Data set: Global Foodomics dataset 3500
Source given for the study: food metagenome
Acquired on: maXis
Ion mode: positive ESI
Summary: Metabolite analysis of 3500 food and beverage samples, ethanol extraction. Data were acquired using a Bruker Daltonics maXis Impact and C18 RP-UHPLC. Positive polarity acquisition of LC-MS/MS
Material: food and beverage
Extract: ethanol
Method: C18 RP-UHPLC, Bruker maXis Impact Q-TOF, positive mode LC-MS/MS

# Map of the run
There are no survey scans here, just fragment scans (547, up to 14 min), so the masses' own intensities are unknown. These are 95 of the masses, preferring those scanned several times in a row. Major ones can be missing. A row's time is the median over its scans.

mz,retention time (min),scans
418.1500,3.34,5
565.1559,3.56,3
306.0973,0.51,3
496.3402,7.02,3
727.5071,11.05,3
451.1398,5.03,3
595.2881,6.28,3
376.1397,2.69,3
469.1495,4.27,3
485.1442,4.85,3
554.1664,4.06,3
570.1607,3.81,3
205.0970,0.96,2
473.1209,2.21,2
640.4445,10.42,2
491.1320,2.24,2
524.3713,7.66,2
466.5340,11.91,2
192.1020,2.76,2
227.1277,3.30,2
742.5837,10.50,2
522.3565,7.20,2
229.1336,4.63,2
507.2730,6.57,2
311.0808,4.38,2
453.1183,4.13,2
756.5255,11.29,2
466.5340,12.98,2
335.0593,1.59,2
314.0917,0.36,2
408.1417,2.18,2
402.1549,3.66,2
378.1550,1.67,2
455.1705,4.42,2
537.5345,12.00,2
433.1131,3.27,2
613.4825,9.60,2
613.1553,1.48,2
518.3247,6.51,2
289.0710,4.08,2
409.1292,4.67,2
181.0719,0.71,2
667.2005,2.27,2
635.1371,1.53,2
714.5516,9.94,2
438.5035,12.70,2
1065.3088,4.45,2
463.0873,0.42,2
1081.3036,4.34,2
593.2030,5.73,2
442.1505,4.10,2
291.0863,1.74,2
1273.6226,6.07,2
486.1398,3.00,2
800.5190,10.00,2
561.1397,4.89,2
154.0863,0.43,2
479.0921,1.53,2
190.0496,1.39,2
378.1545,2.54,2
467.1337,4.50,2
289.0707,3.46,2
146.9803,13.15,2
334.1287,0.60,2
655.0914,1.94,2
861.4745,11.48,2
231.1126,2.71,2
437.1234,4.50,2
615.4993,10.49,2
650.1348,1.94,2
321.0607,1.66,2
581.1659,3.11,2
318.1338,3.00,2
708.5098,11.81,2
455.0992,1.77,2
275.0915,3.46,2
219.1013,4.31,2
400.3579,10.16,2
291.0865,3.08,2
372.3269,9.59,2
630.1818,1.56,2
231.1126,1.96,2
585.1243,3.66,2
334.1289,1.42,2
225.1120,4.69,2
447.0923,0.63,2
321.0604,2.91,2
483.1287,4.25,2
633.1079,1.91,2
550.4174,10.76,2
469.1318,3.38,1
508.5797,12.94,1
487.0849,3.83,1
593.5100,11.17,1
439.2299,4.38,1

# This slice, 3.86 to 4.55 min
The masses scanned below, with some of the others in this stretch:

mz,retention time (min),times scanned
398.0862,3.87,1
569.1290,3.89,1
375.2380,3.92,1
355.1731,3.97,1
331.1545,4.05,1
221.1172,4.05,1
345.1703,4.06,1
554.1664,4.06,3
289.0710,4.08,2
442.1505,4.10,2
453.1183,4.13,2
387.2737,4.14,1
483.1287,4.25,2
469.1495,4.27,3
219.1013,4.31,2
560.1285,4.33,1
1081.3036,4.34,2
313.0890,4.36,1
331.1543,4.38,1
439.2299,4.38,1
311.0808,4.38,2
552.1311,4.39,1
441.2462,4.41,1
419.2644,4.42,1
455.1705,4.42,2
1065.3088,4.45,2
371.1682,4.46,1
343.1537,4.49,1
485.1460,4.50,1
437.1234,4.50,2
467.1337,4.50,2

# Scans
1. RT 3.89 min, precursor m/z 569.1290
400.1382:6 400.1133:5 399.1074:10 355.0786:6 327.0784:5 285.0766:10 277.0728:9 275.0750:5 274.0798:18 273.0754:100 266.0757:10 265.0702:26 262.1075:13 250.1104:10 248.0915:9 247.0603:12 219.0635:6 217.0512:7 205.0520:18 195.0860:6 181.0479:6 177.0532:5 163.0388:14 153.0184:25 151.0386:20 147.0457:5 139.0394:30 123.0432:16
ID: Best ion formula, uncertain: C28H25O13+. Estimated probability 0.56.
Peak assignments: 399.1074: C21H19O8+ (loss of C7H6O5) | 285.0766: C16H13O5+ | 273.0754: C15H13O5+ | 265.0702: C13H13O6+ | 247.0603: C13H11O5+ | 163.0388: C9H7O3+ | 153.0184: C7H5O4+ | 151.0386: C8H7O3+ | 139.0394: C7H7O3+
Candidates for C28H26O14 [M+H-H2O]+, with the chance of each: 11% Prunin 6''-O-gallate, O=C(OCC1OC(Oc2cc(O)c3c(c2)OC(c2ccc(O)cc2)CC3=O)C(O)C(O)C1O)c1cc(O)c(O)c(O)c1 | 89% something else

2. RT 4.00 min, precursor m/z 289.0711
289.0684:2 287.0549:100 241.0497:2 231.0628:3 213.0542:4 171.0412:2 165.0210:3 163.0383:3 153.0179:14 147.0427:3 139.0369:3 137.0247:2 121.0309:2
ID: Probably not a sample metabolite as such: calcium adduct ion, CaC9H17N2O6+. Estimated probability 0.69.

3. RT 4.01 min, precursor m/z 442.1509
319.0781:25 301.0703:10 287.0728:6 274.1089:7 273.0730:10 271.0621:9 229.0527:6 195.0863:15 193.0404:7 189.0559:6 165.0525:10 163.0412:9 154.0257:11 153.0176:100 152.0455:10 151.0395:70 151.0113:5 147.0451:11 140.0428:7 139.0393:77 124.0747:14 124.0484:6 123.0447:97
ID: Fragments with one fitting formula: 139.0393 C7H7O3+, 123.0447 C7H7O2+.

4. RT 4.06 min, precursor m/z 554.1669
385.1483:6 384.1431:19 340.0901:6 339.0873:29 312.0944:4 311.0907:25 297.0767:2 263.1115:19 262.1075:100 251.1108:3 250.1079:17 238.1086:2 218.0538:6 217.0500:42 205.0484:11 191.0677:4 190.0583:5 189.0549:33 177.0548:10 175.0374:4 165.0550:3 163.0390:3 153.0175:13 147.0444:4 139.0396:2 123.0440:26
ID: Tentatively Purines I-IV gallate, CCN1C(=O)CCC1c1c(O)cc(O)c2c1OC(c1ccc(O)c(O)c1)C(OC(=O)c1cc(O)c(O)c(O)c1)C2 (C28H27NO11, [M+H]+). Estimated probability 0.68. Class: Flavonoids.
Peak assignments: 384.1431: C21H22NO6+ (loss of C7H6O5) | 339.0873: C19H15O6+ | 311.0907: C18H15O5+ | 262.1075: C14H16NO4+ | 250.1079: C13H16NO4+ | 217.0500: C12H9O4+ | 189.0549: C11H9O3+ | 177.0548: C10H9O3+ | 153.0175: C7H5O4+ | 147.0444: C9H7O2+ | 123.0440: C7H7O2+
Candidates for C28H27NO11 [M+H]+, with the chance of each: 68% Purines I-IV gallate, CCN1C(=O)CCC1c1c(O)cc(O)c2c1OC(c1ccc(O)c(O)c1)C(OC(=O)c1cc(O)c(O)c(O)c1)C2 | 32% something else

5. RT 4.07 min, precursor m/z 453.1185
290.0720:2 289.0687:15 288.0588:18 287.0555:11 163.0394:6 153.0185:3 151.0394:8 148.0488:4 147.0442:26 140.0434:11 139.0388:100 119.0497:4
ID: [M+H]+ of C24H20O9; a weak lead is Epigallocatechin 3-O-p-coumarate, O=C(C=Cc1ccc(O)cc1)OC1Cc2c(O)cc(O)cc2OC1c1cc(O)c(O)c(O)c1 or something close to it. Estimated probability 0.52. Class: Flavonoids.
Peak assignments: 287.0555: C15H11O6+ (loss of C9H10O3) | 163.0394: C9H7O3+ | 151.0394: C8H7O3+ | 147.0442: C9H7O2+ | 139.0388: C7H7O3+ | 119.0497: C8H7O+
Candidates for C24H20O9 [M+H]+, with the chance of each: 38% Epigallocatechin 3-O-p-coumarate, O=C(C=Cc1ccc(O)cc1)OC1Cc2c(O)cc(O)cc2OC1c1cc(O)c(O)c(O)c1 | 62% something else

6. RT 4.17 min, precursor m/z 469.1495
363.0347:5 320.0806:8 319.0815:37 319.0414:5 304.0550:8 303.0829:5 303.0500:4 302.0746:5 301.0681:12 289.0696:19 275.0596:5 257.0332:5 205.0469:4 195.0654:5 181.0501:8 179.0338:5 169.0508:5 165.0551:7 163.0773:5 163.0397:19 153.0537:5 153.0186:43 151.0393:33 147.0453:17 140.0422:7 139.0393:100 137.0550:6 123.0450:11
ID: Best ion formula, uncertain: C25H25O9+. Estimated probability 0.80.
Peak assignments: 319.0815: C16H15O7+ (loss of C9H10O2) | 303.0500: C15H11O7+ (loss of C10H14O2) | 195.0654: C10H11O4+ | 181.0501: C9H9O4+ | 179.0338: C9H7O4+ | 165.0551: C9H9O3+ | 163.0397: C9H7O3+ | 153.0186: C7H5O4+ | 151.0393: C8H7O3+ | 139.0393: C7H7O3+ | 123.0450: C7H7O2+
Candidates for C25H24O9 [M+H]+, with the chance of each: 7% COc1cc(C2Oc3cc(C4Oc5cc(O)cc(O)c5CC4O)ccc3OC2CO)ccc1O | 4% COc1cc(C2Oc3ccc(C4Oc5cc(O)cc(O)c5CC4O)cc3OC2CO)ccc1O | 89% something else

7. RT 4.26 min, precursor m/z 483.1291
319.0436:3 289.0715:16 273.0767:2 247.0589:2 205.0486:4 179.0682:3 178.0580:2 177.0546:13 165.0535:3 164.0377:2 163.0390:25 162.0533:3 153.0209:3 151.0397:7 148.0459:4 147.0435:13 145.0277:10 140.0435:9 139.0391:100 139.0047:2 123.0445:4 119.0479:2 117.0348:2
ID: [M+H]+ of C25H22O10; a weak lead is Epigallocatechin-3-O-ferulate, COc1cc(C=CC(=O)OC2Cc3c(O)cc(O)cc3OC2c2cc(O)c(O)c(O)c2)ccc1O or something close to it. Estimated probability 0.52. Class: Flavonoids.
Peak assignments: 289.0715: C15H13O6+ (loss of C10H10O4) | 177.0546: C10H9O3+ | 163.0390: C9H7O3+ | 151.0397: C8H7O3+ | 147.0435: C9H7O2+ | 145.0277: C9H5O2+ | 139.0391: C7H7O3+ | 123.0445: C7H7O2+
Candidates for C25H22O10 [M+H]+, with the chance of each: 36% Epigallocatechin-3-O-ferulate, COc1cc(C=CC(=O)OC2Cc3c(O)cc(O)cc3OC2c2cc(O)c(O)c(O)c2)ccc1O | 64% something else

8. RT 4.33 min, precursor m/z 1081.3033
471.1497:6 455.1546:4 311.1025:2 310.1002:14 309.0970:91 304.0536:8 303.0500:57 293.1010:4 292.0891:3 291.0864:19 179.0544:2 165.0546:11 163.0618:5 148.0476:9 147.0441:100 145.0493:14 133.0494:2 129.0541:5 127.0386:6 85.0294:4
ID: [M+H]+ of C48H56O28; a weak lead is CC1OC(OCC2OC(Oc3c(-c4ccc(O)c(O)c4)oc4cc(O)cc(O)c4c3=O)C(OC(=O)C=Cc3ccc(O)cc3)C(OC3OC(CO)C(O)C(O)C3O)C2O)C(O)C(OC2OC(CO)C(O)C(O)C2O)C1O or something close to it. Estimated probability 0.53. Class: Flavonoids.
Peak assignments: 471.1497: C21H27O12+ | 309.0970: C15H17O7+ | 303.0500: C15H11O7+ | 291.0864: C15H15O6+ | 165.0546: C9H9O3+ | 147.0441: C9H7O2+ | 145.0493: C6H9O4+ | 129.0541: C6H9O3+ | 127.0386: C6H7O3+ | 85.0294: C4H5O2+
Candidates for C48H56O28 [M+H]+, with the chance of each: 11% CC1OC(OCC2OC(Oc3c(-c4ccc(O)c(O)c4)oc4cc(O)cc(O)c4c3=O)C(OC(=O)C=Cc3ccc(O)cc3)C(OC3OC(CO)C(O)C(O)C3O)C2O)C(O)C(OC2OC(CO)C(O)C(O)C2O)C1O | 89% something else

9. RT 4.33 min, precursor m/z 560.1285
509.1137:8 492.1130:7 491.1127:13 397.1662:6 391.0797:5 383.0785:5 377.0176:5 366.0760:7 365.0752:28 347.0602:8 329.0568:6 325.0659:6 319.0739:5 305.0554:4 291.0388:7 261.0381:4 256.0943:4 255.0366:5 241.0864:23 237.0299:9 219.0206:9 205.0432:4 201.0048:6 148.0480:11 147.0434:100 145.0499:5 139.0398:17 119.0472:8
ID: Fragments with one fitting formula: 145.0499 C6H9O4+, 139.0398 C7H7O3+.

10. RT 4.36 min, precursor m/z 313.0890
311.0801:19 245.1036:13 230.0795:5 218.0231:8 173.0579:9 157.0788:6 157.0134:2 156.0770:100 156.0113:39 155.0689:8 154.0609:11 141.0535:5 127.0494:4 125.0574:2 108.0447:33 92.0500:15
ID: Fragments with one fitting formula: 156.0770 C6H10N3O2+, 154.0609 C6H8N3O2+, 108.0447 C6H6NO+, 92.0500 C6H6N+.

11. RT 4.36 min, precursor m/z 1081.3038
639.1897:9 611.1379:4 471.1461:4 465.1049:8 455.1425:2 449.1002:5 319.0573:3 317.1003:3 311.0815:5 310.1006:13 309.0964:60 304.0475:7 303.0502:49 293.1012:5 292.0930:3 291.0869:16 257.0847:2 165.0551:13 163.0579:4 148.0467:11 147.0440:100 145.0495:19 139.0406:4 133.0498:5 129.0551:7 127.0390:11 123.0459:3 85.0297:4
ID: [M+H]+ of C48H56O28; a weak lead is CC1OC(OCC2OC(Oc3c(-c4ccc(O)c(O)c4)oc4cc(O)cc(O)c4c3=O)C(OC(=O)C=Cc3ccc(O)cc3)C(OC3OC(CO)C(O)C(O)C3O)C2O)C(O)C(OC2OC(CO)C(O)C(O)C2O)C1O or something close to it. Estimated probability 0.53. Class: Flavonoids.
Peak assignments: 611.1379: C30H27O14+ | 471.1461: C28H23O7+ | 465.1049: C21H21O12+ | 309.0964: C15H17O7+ | 303.0502: C15H11O7+ | 293.1012: C15H17O6+ | 291.0869: C15H15O6+ | 165.0551: C9H9O3+ | 147.0440: C9H7O2+ | 145.0495: C6H9O4+ | 133.0498: C5H9O4+ | 129.0551: C6H9O3+ | 127.0390: C6H7O3+
Candidates for C48H56O28 [M+H]+, with the chance of each: 10% CC1OC(OCC2OC(Oc3c(-c4ccc(O)c(O)c4)oc4cc(O)cc(O)c4c3=O)C(OC(=O)C=Cc3ccc(O)cc3)C(OC3OC(CO)C(O)C(O)C3O)C2O)C(O)C(OC2OC(CO)C(O)C(O)C2O)C1O | 90% something else

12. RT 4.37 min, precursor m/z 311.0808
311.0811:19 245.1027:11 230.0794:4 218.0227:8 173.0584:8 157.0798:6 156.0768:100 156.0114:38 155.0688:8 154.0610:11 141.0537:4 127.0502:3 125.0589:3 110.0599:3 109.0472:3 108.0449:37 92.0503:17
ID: [M+H]+ of C12H14N4O4S, probably Sulfadimethoxine, COc1cc(NS(=O)(=O)c2ccc(N)cc2)nc(OC)n1. Estimated probability 0.79. Class: Benzene and substituted derivatives.
Peak assignments: 311.0811: C12H15N4O4S+ precursor | 245.1027: C12H13N4O2+ (loss of H2O2S) | 218.0227: C6H8N3O4S+ from *S(=O)(=O)Nc1cc(OC)nc(OC)n1 | 156.0768: C6H10N3O2+ from *Nc1cc(OC)nc(OC)n1 | 156.0114: C6H6NO2S+ from *S(=O)(=O)c1ccc(N)cc1 | 154.0610: C6H8N3O2+ from *Nc1cc(OC)nc(OC)n1 | 108.0449: C6H6NO+ | 92.0503: C6H6N+ from *c1ccc(N)cc1
Candidates for C12H14N4O4S [M+H]+, with the chance of each: 79% Sulfadimethoxine, COc1cc(NS(=O)(=O)c2ccc(N)cc2)nc(OC)n1 | 9% sulphamoprine, COc1cc(OC)nc(NS(=O)(=O)c2ccc(N)cc2)n1 | 5% Sulfadoxine, COc1ncnc(NS(=O)(=O)c2ccc(N)cc2)c1OC | 7% something else

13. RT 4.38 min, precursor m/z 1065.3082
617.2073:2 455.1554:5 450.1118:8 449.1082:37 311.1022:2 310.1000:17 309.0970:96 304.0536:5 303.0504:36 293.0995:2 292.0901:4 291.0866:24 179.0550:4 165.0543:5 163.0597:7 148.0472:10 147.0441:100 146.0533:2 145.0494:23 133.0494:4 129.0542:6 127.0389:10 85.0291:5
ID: [M+H]+ of C48H56O27; a weak lead is CC1OC(Oc2cc(O)c3c(=O)c(OC4OC(COC5OC(C)C(OC(=O)C=Cc6ccc(O)cc6)C(OC6OC(CO)C(O)C(O)C6O)C5O)C(O)C(O)C4O)c(-c4ccc(O)c(O)c4)oc3c2)C(O)C(O)C1O or something close to it. Estimated probability 0.53. Class: Flavonoids.
Peak assignments: 455.1554: C21H27O11+ | 449.1082: C21H21O11+ | 309.0970: C15H17O7+ | 303.0504: C15H11O7+ | 291.0866: C15H15O6+ | 165.0543: C9H9O3+ | 163.0597: C6H11O5+ | 147.0441: C9H7O2+ | 145.0494: C6H9O4+ | 129.0542: C6H9O3+ | 127.0389: C6H7O3+ | 85.0291: C4H5O2+

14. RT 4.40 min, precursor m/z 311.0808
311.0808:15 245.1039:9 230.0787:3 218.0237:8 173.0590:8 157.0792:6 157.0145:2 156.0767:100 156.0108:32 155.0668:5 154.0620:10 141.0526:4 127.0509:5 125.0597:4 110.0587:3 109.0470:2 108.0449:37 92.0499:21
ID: [M+H]+ of C12H14N4O4S, probably Sulfadimethoxine, COc1cc(NS(=O)(=O)c2ccc(N)cc2)nc(OC)n1. Estimated probability 0.79. Class: Benzene and substituted derivatives.
Peak assignments: 311.0808: C12H15N4O4S+ precursor | 245.1039: C12H13N4O2+ (loss of H2O2S) | 218.0237: C6H8N3O4S+ from *S(=O)(=O)Nc1cc(OC)nc(OC)n1 | 156.0767: C6H10N3O2+ from *Nc1cc(OC)nc(OC)n1 | 156.0108: C6H6NO2S+ from *S(=O)(=O)c1ccc(N)cc1 | 154.0620: C6H8N3O2+ from *Nc1cc(OC)nc(OC)n1 | 127.0509: C5H7N2O2+ (loss of C7H8N2O2S) | 108.0449: C6H6NO+ | 92.0499: C6H6N+ from *c1ccc(N)cc1
Candidates for C12H14N4O4S [M+H]+, with the chance of each: 79% Sulfadimethoxine, COc1cc(NS(=O)(=O)c2ccc(N)cc2)nc(OC)n1 | 9% sulphamoprine, COc1cc(OC)nc(NS(=O)(=O)c2ccc(N)cc2)n1 | 5% Sulfadoxine, COc1ncnc(NS(=O)(=O)c2ccc(N)cc2)c1OC | 7% something else

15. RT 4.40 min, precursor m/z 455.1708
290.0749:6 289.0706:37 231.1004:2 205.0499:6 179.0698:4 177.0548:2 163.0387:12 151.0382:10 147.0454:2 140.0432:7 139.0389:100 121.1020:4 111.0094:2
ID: Best ion formula, uncertain: C25H27O8+. Estimated probability 0.76.
Peak assignments: 289.0706: C15H13O6+ (loss of C10H14O2) | 205.0499: C11H9O4+ | 179.0698: C10H11O3+ | 163.0387: C9H7O3+ | 151.0382: C8H7O3+ | 139.0389: C7H7O3+ | 121.1020: C9H13+

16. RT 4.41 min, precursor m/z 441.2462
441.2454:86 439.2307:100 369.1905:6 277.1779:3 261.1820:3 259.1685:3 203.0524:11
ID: Likely formula C21H38O8 ([M+Na]+, ion C21H38NaO8+).

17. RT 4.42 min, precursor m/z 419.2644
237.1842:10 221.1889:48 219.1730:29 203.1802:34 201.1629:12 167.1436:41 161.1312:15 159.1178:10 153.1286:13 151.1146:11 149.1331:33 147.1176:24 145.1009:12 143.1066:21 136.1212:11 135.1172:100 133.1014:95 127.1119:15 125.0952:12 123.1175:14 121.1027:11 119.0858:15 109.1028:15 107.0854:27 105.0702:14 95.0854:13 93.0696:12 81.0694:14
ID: Elutes with scan 16, and the two masses fit one molecule, C21H38O8, as [M+Na]+ there and [M+H]+ here. So this ion is probably C21H39O8+.
Peak assignments: 203.1802: C15H23+ | 167.1436: C11H19O+ | 159.1178: C12H15+ | 153.1286: C10H17O+ | 149.1331: C11H17+ | 147.1176: C11H15+ | 145.1009: C11H13+ | 143.1066: C8H15O2+ | 135.1172: C10H15+ | 133.1014: C10H13+ | 127.1119: C8H15O+ | 123.1175: C9H15+ | 119.0858: C9H11+ | 107.0854: C8H11+ | 105.0702: C8H9+ | 95.0854: C7H11+ | 93.0696: C7H9+ | 81.0694: C6H9+

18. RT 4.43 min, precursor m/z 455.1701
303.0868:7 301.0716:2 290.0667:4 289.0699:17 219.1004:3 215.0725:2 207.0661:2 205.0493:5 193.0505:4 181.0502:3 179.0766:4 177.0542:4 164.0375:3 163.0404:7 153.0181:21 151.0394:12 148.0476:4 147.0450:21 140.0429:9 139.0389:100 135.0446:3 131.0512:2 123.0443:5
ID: Best ion formula, uncertain: C25H27O8+. Estimated probability 0.76.
Peak assignments: 303.0868: C16H15O6+ (loss of C9H12O2) | 289.0699: C15H13O6+ (loss of C10H14O2) | 205.0493: C11H9O4+ | 177.0542: C10H9O3+ | 153.0181: C7H5O4+ | 151.0394: C8H7O3+ | 147.0450: C9H7O2+ | 139.0389: C7H7O3+ | 123.0443: C7H7O2+

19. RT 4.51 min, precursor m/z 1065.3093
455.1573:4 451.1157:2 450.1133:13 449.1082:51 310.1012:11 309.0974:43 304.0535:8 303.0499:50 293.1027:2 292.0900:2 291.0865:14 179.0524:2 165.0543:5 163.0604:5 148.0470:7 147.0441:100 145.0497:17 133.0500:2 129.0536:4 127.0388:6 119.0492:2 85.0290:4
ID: [M+H]+ of C48H56O27; a weak lead is CC1OC(Oc2cc(O)c3c(=O)c(OC4OC(COC5OC(C)C(OC(=O)C=Cc6ccc(O)cc6)C(OC6OC(CO)C(O)C(O)C6O)C5O)C(O)C(O)C4O)c(-c4ccc(O)c(O)c4)oc3c2)C(O)C(O)C1O or something close to it. Estimated probability 0.53. Class: Flavonoids.
Peak assignments: 449.1082: C21H21O11+ | 309.0974: C15H17O7+ | 303.0499: C15H11O7+ | 291.0865: C15H15O6+ | 165.0543: C9H9O3+ | 163.0604: C6H11O5+ | 147.0441: C9H7O2+ | 145.0497: C6H9O4+ | 127.0388: C6H7O3+ | 85.0290: C4H5O2+

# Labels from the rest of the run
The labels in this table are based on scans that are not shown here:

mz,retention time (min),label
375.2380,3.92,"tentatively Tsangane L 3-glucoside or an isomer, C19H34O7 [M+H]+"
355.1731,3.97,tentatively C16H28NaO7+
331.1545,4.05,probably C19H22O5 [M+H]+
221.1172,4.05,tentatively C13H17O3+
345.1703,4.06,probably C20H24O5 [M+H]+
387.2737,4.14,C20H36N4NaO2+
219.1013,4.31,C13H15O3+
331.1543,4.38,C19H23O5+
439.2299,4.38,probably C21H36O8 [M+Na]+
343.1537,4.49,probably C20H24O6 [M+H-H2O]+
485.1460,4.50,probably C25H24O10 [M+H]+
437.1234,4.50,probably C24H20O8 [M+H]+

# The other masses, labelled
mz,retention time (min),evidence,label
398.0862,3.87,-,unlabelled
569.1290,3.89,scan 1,tentatively C28H25O13+
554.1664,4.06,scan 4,"tentatively Purines I-IV gallate, C28H27NO11 [M+H]+"
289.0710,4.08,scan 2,probably a calcium adduct ion
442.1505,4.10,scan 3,unlabelled
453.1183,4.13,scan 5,"tentatively Epigallocatechin 3-O-p-coumarate or an isomer, C24H20O9 [M+H]+"
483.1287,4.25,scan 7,"tentatively Epigallocatechin-3-O-ferulate or an isomer, C25H22O10 [M+H]+"
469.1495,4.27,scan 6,tentatively C25H25O9+
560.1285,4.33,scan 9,unlabelled
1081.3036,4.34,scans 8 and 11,"tentatively CC1OC(OCC2OC(Oc3c(-c4ccc(O)c(O)c4)oc4cc(O)cc(O)c4c3=O)C(OC(=O)C=Cc3ccc(O)cc3)C(OC3OC(CO)C(O)C(O)C3O)C2O)C(O)C(OC2OC(CO)C(O)C(O)C2O)C1O or an isomer, C48H56O28 [M+H]+"
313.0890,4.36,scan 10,unlabelled
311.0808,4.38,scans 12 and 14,"likely Sulfadimethoxine, C12H14N4O4S [M+H]+, often an added standard"
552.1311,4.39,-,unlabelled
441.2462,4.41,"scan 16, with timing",probably [M+Na]+ of the molecule that gives 419.2644 (C21H38O8)
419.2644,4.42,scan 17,probably C21H38O8 [M+H]+
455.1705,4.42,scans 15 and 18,tentatively C25H27O8+
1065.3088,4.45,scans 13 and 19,"tentatively CC1OC(Oc2cc(O)c3c(=O)c(OC4OC(COC5OC(C)C(OC(=O)C=Cc6ccc(O)cc6)C(OC6OC(CO)C(O)C(O)C6O)C5O)C(O)C(O)C4O)c(-c4ccc(O)c(O)c4)oc3c2)C(O)C(O)C1O or an isomer, C48H56O27 [M+H]+"
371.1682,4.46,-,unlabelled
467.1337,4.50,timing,probably [M+H-H2O]+ of the molecule that gives 485.1460 (C25H24O10)

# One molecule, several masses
- At 4.42 min, 2 masses probably come from one molecule, C21H38O8: 419.2644 [M+H]+ and 441.2462 [M+Na]+.
- At 4.50 min, 2 masses probably come from one molecule, C25H24O10: 485.1460 [M+H]+ and 467.1337 [M+H-H2O]+.